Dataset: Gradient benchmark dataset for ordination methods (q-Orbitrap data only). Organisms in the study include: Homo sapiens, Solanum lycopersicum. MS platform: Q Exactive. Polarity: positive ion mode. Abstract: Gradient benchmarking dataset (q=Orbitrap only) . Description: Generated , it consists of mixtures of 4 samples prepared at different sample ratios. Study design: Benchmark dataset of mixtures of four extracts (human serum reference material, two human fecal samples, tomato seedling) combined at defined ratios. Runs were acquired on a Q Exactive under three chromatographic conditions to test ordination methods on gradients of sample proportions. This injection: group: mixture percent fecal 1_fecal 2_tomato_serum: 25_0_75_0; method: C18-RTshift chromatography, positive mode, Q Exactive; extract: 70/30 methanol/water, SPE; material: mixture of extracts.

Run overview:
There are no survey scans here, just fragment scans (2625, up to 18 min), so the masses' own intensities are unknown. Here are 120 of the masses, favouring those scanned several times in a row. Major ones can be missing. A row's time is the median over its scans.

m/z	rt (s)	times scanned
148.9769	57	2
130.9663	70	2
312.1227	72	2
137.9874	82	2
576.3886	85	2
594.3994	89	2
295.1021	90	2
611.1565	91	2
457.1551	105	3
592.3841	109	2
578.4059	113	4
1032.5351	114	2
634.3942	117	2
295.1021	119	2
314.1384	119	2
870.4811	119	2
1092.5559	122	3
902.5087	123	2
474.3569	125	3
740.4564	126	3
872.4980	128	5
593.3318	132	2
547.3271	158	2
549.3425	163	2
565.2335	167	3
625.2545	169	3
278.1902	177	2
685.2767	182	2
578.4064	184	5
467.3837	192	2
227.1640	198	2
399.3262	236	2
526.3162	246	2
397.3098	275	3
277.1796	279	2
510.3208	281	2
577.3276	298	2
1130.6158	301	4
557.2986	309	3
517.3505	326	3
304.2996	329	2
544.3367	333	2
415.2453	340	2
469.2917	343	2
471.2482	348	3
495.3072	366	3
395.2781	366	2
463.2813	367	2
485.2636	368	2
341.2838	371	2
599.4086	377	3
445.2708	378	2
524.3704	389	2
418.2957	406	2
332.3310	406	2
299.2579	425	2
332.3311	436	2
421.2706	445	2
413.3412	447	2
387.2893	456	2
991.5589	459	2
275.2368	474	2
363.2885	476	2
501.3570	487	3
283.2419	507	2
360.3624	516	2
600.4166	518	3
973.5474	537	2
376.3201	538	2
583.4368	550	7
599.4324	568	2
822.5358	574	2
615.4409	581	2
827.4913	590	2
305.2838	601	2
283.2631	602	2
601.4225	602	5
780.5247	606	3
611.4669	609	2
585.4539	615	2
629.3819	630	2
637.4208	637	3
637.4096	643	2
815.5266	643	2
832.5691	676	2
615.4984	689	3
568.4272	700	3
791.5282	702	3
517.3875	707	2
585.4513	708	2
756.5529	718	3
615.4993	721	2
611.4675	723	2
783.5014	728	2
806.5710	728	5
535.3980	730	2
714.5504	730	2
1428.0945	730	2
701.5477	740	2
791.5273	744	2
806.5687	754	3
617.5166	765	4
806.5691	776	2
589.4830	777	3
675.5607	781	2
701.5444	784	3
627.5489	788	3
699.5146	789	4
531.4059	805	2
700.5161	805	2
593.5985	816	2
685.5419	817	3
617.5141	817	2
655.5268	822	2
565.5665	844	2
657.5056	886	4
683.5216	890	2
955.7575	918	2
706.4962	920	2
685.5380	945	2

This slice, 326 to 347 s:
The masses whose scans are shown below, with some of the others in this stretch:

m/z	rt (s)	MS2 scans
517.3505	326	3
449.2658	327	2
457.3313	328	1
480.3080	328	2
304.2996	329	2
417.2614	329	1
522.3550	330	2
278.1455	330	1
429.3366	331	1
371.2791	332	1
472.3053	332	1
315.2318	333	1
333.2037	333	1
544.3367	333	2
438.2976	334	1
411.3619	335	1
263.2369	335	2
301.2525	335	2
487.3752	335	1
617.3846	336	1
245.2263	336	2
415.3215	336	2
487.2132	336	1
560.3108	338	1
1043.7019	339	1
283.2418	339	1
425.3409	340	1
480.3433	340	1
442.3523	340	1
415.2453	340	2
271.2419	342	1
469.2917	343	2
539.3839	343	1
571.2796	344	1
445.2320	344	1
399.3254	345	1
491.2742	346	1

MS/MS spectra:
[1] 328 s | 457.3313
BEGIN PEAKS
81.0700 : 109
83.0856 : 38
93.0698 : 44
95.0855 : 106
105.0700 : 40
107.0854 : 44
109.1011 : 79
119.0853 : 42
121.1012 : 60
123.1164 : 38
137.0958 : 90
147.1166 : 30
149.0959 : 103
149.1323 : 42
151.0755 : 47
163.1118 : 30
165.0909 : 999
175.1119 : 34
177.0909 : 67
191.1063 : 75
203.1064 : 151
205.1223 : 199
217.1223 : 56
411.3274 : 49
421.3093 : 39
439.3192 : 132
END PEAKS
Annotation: Composition C29H45O4+; not identified further. Likely class: Prenol lipids.
Annotated peaks:
- 81.0700: C6H9+
- 93.0698: C7H9+
- 95.0855: C7H11+
- 107.0854: C8H11+
- 109.1011: C8H13+
- 119.0853: C9H11+
- 137.0958: C9H13O+
- 149.0959: C10H13O+
- 149.1323: C11H17+
- 151.0755: C9H11O2+
- 165.0909: C10H13O2+
- 177.0909: C11H13O2+
- 191.1063: C12H15O2+
- 203.1064: C13H15O2+
- 205.1223: C13H17O2+
- 217.1223: C14H17O2+
- 439.3192: C29H43O3+ (loss of H2O)

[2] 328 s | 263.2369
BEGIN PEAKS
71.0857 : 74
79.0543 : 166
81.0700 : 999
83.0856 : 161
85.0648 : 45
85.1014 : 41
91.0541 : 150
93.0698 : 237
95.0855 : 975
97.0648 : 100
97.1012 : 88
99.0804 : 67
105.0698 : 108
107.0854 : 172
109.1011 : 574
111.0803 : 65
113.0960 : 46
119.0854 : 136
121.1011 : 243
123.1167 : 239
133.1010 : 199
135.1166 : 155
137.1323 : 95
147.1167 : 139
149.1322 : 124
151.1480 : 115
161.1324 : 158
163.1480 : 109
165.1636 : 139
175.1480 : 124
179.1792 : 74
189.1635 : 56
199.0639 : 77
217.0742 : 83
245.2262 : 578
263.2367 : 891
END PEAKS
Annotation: Composition C18H31O+; not identified further. Likely class: Fatty Acyls.
Annotated peaks:
- 71.0857: C5H11+
- 79.0543: C6H7+
- 81.0700: C6H9+
- 83.0856: C6H11+
- 85.0648: C5H9O+
- 85.1014: C6H13+
- 91.0541: C7H7+
- 93.0698: C7H9+
- 95.0855: C7H11+
- 97.0648: C6H9O+
- 97.1012: C7H13+
- 99.0804: C6H11O+
- 105.0698: C8H9+
- 107.0854: C8H11+
- 109.1011: C8H13+
- 111.0803: C7H11O+
- 113.0960: C7H13O+
- 119.0854: C9H11+
- 137.1323: C10H17+
- 149.1322: C11H17+
- 151.1480: C11H19+
- 161.1324: C12H17+
- 163.1480: C12H19+
- 165.1636: C12H21+ (loss of C6H10O)
- 175.1480: C13H19+ (loss of C5H12O)
- 179.1792: C13H23+ (loss of C5H8O)
- 189.1635: C14H21+ (loss of C4H10O)
- 245.2262: C18H29+ (loss of H2O)
- 263.2367: C18H31O+ (precursor)

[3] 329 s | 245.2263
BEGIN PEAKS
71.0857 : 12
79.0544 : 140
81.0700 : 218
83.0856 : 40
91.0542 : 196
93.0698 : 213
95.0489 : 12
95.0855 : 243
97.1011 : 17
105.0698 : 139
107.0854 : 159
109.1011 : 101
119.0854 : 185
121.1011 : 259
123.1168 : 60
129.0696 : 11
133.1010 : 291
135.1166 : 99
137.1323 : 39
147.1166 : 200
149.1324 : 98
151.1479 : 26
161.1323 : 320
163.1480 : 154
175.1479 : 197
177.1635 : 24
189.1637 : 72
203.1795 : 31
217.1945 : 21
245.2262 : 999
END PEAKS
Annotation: Composition C18H29+; not identified further.
Annotated peaks:
- 79.0544: C6H7+
- 81.0700: C6H9+
- 83.0856: C6H11+
- 91.0542: C7H7+
- 93.0698: C7H9+
- 95.0855: C7H11+
- 97.1011: C7H13+
- 105.0698: C8H9+
- 107.0854: C8H11+
- 109.1011: C8H13+
- 119.0854: C9H11+
- 137.1323: C10H17+
- 149.1324: C11H17+ (loss of C7H12)
- 151.1479: C11H19+ (loss of C7H10)
- 161.1323: C12H17+ (loss of C6H12)
- 163.1480: C12H19+ (loss of C6H10)
- 175.1479: C13H19+ (loss of C5H10)
- 177.1635: C13H21+ (loss of C5H8)
- 189.1637: C14H21+ (loss of C4H8)
- 203.1795: C15H23+ (loss of C3H6)
- 217.1945: C16H25+ (loss of C2H4)
- 245.2262: C18H29+ (precursor)

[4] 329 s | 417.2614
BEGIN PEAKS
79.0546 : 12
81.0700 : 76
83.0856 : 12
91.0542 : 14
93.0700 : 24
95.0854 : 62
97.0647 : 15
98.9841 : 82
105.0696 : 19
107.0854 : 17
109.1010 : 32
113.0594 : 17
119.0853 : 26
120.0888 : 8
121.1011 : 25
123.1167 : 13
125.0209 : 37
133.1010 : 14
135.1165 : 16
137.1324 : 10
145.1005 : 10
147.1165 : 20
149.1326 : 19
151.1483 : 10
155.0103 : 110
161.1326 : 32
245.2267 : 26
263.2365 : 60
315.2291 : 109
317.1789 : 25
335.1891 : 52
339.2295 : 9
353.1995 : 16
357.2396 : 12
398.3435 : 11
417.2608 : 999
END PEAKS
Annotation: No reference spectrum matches. Candidate ion formulas, none certain: C23H38NaO5+, score 0.11. Mass differences fit C2H4O2 to 357.2396. Low-mass fragments fit 161.1326 C12H17+, 151.1483 C11H19+, 149.1326 C11H17+, 137.1324 C10H17+, 119.0853 C9H11+, 113.0594 C6H9O2+, 109.1010 C8H13+, 107.0854 C8H11+, 105.0696 C8H9+, 97.0647 C6H9O+, 95.0854 C7H11+, 93.0700 C7H9+, 91.0542 C7H7+, 83.0856 C6H11+, 81.0700 C6H9+, 79.0546 C6H7+.

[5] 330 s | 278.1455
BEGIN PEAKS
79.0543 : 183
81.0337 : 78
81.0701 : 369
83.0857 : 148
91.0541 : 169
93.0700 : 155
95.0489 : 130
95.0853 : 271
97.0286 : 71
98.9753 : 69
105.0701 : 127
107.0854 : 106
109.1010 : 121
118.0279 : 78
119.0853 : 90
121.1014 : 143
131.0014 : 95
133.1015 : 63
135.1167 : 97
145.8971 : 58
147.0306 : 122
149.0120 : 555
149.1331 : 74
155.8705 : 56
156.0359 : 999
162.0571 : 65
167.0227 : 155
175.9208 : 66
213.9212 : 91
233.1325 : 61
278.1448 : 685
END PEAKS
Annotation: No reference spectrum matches. No formula scored well. Low-mass fragments fit 119.0853 C9H11+, 109.1010 C8H13+, 107.0854 C8H11+, 95.0853 C7H11+, 95.0489 C6H7O+, 91.0541 C7H7+. Often a marker: 91.0541 (benzyl or tropylium); isomers are possible.

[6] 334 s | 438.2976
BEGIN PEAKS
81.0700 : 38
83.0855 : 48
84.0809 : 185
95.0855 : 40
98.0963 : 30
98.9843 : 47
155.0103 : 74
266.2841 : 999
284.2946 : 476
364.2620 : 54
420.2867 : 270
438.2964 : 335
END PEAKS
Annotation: C21H44NO6P, seen as [M+H]+: LPE O-16:1. Class: ether lysophosphatidylethanolamine.
Annotated peaks:
- 81.0700: C6H9+
- 83.0855: C6H11+
- 84.0809: C5H10N+
- 95.0855: C7H11+
- 98.0963: C6H12N+
- 98.9843: H4O4P+
- 155.0103: C3H8O5P+
- 266.2841: C18H36N+
- 284.2946: C18H38NO+
- 364.2620: C18H39NO4P+ (loss of C3H6O2)
- 420.2867: C21H43NO5P+ (loss of H2O)
- 438.2964: C21H45NO6P+ (precursor)

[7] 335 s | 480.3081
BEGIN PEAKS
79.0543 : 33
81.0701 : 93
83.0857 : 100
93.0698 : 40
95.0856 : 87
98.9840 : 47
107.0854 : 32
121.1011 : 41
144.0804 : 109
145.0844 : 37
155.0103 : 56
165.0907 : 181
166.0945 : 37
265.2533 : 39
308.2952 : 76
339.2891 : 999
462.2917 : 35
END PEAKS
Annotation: lysophosphatidylethanolamine; LPE 18:1; C23H46NO7P; [M+H]+. Double-bond position and branching are not determined.
Annotated peaks:
- 81.0701: C6H9+
- 83.0857: C6H11+
- 95.0856: C7H11+
- 98.9840: H4O4P+
- 144.0804: C10H10N+
- 155.0103: C3H8O5P+
- 165.0907: C10H13O2+
- 308.2952: C20H38NO+
- 339.2891: C21H39O3+

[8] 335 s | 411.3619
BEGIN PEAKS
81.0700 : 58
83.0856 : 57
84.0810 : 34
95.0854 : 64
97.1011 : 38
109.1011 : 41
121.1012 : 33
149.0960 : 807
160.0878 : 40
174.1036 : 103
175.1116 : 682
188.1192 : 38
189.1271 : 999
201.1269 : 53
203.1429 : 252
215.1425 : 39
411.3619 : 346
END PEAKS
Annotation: Composition C29H47O+; not identified further. Likely class: Prenol lipids.
Annotated peaks:
- 81.0700: C6H9+
- 83.0856: C6H11+
- 95.0854: C7H11+
- 109.1011: C8H13+
- 149.0960: C10H13O+
- 174.1036: C12H14O+•
- 175.1116: C12H15O+
- 189.1271: C13H17O+
- 201.1269: C14H17O+
- 203.1429: C14H19O+
- 411.3619: C29H47O+ (precursor)

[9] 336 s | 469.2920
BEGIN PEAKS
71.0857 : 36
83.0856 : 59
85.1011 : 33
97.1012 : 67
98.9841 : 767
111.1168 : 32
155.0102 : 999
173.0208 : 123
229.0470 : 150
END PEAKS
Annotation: Lipid LPG O-16:1 (C22H45O8P, [M+H]+); chains and positions are not fixed.
Annotated peaks:
- 83.0856: C6H11+
- 97.1012: C7H13+
- 98.9841: H4O4P+
- 155.0102: C3H8O5P+
- 173.0208: C3H10O6P+
- 229.0470: C6H14O7P+

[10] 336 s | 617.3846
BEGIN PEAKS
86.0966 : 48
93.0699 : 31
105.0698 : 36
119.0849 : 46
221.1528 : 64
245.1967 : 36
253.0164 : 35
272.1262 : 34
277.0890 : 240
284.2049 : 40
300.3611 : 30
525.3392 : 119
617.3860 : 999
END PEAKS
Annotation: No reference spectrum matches. Candidate ion formulas, none certain: C40H49N4O2+, score 0.12. Low-mass fragments fit 119.0849 C9H11+, 105.0698 C8H9+, 93.0699 C7H9+, 86.0966 C5H12N+. Often a marker: 86.0966 (leucine or isoleucine immonium); isomers are possible.

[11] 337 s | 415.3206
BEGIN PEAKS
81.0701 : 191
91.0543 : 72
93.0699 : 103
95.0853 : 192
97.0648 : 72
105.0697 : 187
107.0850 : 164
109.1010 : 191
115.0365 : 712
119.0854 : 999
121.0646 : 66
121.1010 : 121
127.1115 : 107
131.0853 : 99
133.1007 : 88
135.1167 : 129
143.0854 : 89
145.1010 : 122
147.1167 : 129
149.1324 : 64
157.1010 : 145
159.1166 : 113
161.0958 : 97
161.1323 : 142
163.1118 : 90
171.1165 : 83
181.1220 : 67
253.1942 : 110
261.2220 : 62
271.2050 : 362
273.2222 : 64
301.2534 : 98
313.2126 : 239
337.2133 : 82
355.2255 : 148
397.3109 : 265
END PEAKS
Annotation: C27H43O3+; most likely C27H42O3 as [M+H]+. No structure assigned.
Annotated peaks:
- 81.0701: C6H9+
- 91.0543: C7H7+
- 93.0699: C7H9+
- 95.0853: C7H11+
- 97.0648: C6H9O+
- 105.0697: C8H9+
- 107.0850: C8H11+
- 109.1010: C8H13+
- 119.0854: C9H11+
- 121.0646: C8H9O+
- 127.1115: C8H15O+
- 131.0853: C10H11+
- 143.0854: C11H11+
- 145.1010: C11H13+
- 149.1324: C11H17+
- 157.1010: C12H13+
- 159.1166: C12H15+
- 161.0958: C11H13O+
- 161.1323: C12H17+
- 163.1118: C11H15O+
- 171.1165: C13H15+
- 181.1220: C11H17O2+
- 253.1942: C19H25+
- 261.2220: C18H29O+
- 271.2050: C19H27O+
- 397.3109: C27H41O2+ (loss of H2O)
Candidates for C27H42O3 [M+H]+, with the chance of each:
- CC1CCC2(OC1)OC1CC3C4CCC5CCCCC5(C)C4C(=O)CC3(C)C1C2C, p=9%
- Smilagenone, CC1CCC2(OC1)OC1CC3C4CCC5CC(=O)CCC5(C)C4CCC3(C)C1C2C, p=9%
- CC1CCC2(OC1)OC1C(=O)C3C4CCC5CCCCC5(C)C4CCC3(C)C1C2C, p=6%
- other, p=76%

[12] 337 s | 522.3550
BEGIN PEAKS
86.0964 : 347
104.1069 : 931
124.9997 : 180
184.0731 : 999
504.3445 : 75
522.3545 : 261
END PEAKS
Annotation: LPC 18:1, C26H52NO7P, [M+H]+; lysophosphatidylcholine by its class-specific fragments.
Annotated peaks:
- 86.0964: C5H12N+
- 104.1069: C5H14NO+
- 124.9997: C2H6O4P+
- 184.0731: C5H15NO4P+
- 504.3445: C26H51NO6P+ (loss of H2O)
- 522.3545: C26H53NO7P+ (precursor)

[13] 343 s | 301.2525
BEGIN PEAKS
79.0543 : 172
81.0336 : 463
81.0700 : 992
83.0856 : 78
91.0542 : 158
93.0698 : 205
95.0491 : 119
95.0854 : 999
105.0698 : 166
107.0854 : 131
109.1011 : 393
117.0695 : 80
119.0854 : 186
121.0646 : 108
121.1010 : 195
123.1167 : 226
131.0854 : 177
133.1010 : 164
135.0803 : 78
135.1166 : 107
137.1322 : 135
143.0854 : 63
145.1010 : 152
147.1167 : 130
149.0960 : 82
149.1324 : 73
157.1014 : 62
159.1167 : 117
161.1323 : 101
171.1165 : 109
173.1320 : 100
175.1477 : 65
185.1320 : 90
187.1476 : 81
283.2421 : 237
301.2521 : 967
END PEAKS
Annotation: Composition C21H33O+; not identified further.
Annotated peaks:
- 79.0543: C6H7+
- 81.0336: C5H5O+
- 81.0700: C6H9+
- 83.0856: C6H11+
- 91.0542: C7H7+
- 93.0698: C7H9+
- 95.0491: C6H7O+
- 95.0854: C7H11+
- 105.0698: C8H9+
- 107.0854: C8H11+
- 109.1011: C8H13+
- 117.0695: C9H9+
- 119.0854: C9H11+
- 121.0646: C8H9O+
- 131.0854: C10H11+
- 135.0803: C9H11O+
- 137.1322: C10H17+
- 143.0854: C11H11+
- 145.1010: C11H13+
- 149.0960: C10H13O+
- 149.1324: C11H17+
- 157.1014: C12H13+
- 159.1167: C12H15+
- 161.1323: C12H17+
- 171.1165: C13H15+
- 173.1320: C13H17+
- 175.1477: C13H19+
- 185.1320: C14H17+
- 187.1476: C14H19+
- 283.2421: C21H31+ (loss of H2O)
- 301.2521: C21H33O+ (precursor)

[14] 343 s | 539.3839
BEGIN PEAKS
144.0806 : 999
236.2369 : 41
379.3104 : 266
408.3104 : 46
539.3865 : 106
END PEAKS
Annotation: C33H51N2O4+; most likely C33H50N2O4 as [M+H]+. No structure assigned.
Annotated peaks:
- 144.0806: C10H10N+
- 236.2369: C16H30N+
- 379.3104: C26H39N2+
- 408.3104: C24H42NO4+
- 539.3865: C33H51N2O4+ (precursor)

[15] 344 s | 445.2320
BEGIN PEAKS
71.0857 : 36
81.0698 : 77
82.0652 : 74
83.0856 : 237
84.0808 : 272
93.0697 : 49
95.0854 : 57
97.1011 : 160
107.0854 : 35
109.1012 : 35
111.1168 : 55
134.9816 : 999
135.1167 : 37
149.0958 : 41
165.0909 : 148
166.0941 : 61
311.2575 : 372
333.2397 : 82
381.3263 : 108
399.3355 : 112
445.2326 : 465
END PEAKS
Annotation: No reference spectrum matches. No formula scored well. Low-mass fragments fit 165.0909 C10H13O2+, 111.1168 C8H15+, 97.1011 C7H13+, 95.0854 C7H11+, 84.0808 C5H10N+, 83.0856 C6H11+, 82.0652 C5H8N+, 81.0698 C6H9+. Often a marker: 84.0808 (lysine or pipecolate immonium); isomers are possible.

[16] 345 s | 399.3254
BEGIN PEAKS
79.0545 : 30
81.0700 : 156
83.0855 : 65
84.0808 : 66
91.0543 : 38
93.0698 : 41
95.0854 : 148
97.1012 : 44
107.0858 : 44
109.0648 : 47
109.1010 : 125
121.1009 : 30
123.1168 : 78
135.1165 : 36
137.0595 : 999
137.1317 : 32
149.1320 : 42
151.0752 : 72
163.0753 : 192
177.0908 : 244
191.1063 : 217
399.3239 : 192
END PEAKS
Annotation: Composition C27H43O2+; not identified further. Likely class: Prenol lipids.
Annotated peaks:
- 81.0700: C6H9+
- 83.0855: C6H11+
- 93.0698: C7H9+
- 95.0854: C7H11+
- 97.1012: C7H13+
- 107.0858: C8H11+
- 109.0648: C7H9O+
- 109.1010: C8H13+
- 137.0595: C8H9O2+
- 149.1320: C11H17+
- 151.0752: C9H11O2+
- 163.0753: C10H11O2+
- 177.0908: C11H13O2+
- 191.1063: C12H15O2+
- 399.3239: C27H43O2+ (precursor)

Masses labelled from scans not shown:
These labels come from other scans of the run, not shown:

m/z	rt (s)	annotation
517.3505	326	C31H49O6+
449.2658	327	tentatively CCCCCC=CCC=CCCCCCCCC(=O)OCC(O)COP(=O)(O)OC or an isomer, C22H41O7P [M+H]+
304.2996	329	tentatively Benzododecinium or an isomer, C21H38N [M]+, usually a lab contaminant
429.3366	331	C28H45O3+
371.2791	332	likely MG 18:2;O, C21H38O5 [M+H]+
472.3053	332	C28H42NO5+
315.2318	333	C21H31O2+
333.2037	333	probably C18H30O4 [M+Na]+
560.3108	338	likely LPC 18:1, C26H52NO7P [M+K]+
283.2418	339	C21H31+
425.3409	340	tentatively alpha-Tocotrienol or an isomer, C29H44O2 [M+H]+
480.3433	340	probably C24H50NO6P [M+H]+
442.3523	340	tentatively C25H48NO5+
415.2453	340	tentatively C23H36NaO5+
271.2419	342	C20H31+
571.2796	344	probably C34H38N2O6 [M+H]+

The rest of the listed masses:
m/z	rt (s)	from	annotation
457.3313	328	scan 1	C29H45O4+
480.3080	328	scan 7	LPE 18:1, C23H46NO7P [M+H]+
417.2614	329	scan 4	unlabelled
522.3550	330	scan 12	LPC 18:1, C26H52NO7P [M+H]+
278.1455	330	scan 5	unlabelled
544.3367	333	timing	probably [M+Na]+ of the molecule that gives 522.3550 (LPC 18:1)
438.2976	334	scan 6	putatively LPE O-16:1, C21H44NO6P [M+H]+
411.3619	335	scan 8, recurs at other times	C29H47O+ (perhaps background, or a peak's tail)
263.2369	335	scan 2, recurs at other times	C18H31O+ (perhaps background, or a peak's tail)
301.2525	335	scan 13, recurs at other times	C21H33O+ (perhaps background, or a peak's tail)
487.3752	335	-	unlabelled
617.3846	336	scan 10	unlabelled
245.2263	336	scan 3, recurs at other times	C18H29+ (perhaps background, or a peak's tail)
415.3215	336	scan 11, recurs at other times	probably C27H42O3 [M+H]+ (perhaps background, or a peak's tail)
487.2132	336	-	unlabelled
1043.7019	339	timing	probably [2M+H]+ of the molecule that gives 560.3108 (likely LPC 18:1)
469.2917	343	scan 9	LPG O-16:1, C22H45O8P [M+H]+
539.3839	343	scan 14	probably C33H50N2O4 [M+H]+
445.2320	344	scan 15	unlabelled
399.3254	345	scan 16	C27H43O2+
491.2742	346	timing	probably [M+Na]+ of the molecule that gives 469.2917 (LPG O-16:1)

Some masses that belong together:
- At 330 s, 2 masses probably come from one molecule, LPC 18:1 (C26H52NO7P): 522.3550 [M+H]+ and 544.3367 [M+Na]+.
- At 338 s, 2 masses probably come from one molecule, likely LPC 18:1 (C26H52NO7P): 560.3108 [M+K]+ and 1043.7019 [2M+H]+.
- At 343 s, 2 masses probably come from one molecule, LPG O-16:1 (C22H45O8P): 469.2917 [M+H]+ and 491.2742 [M+Na]+.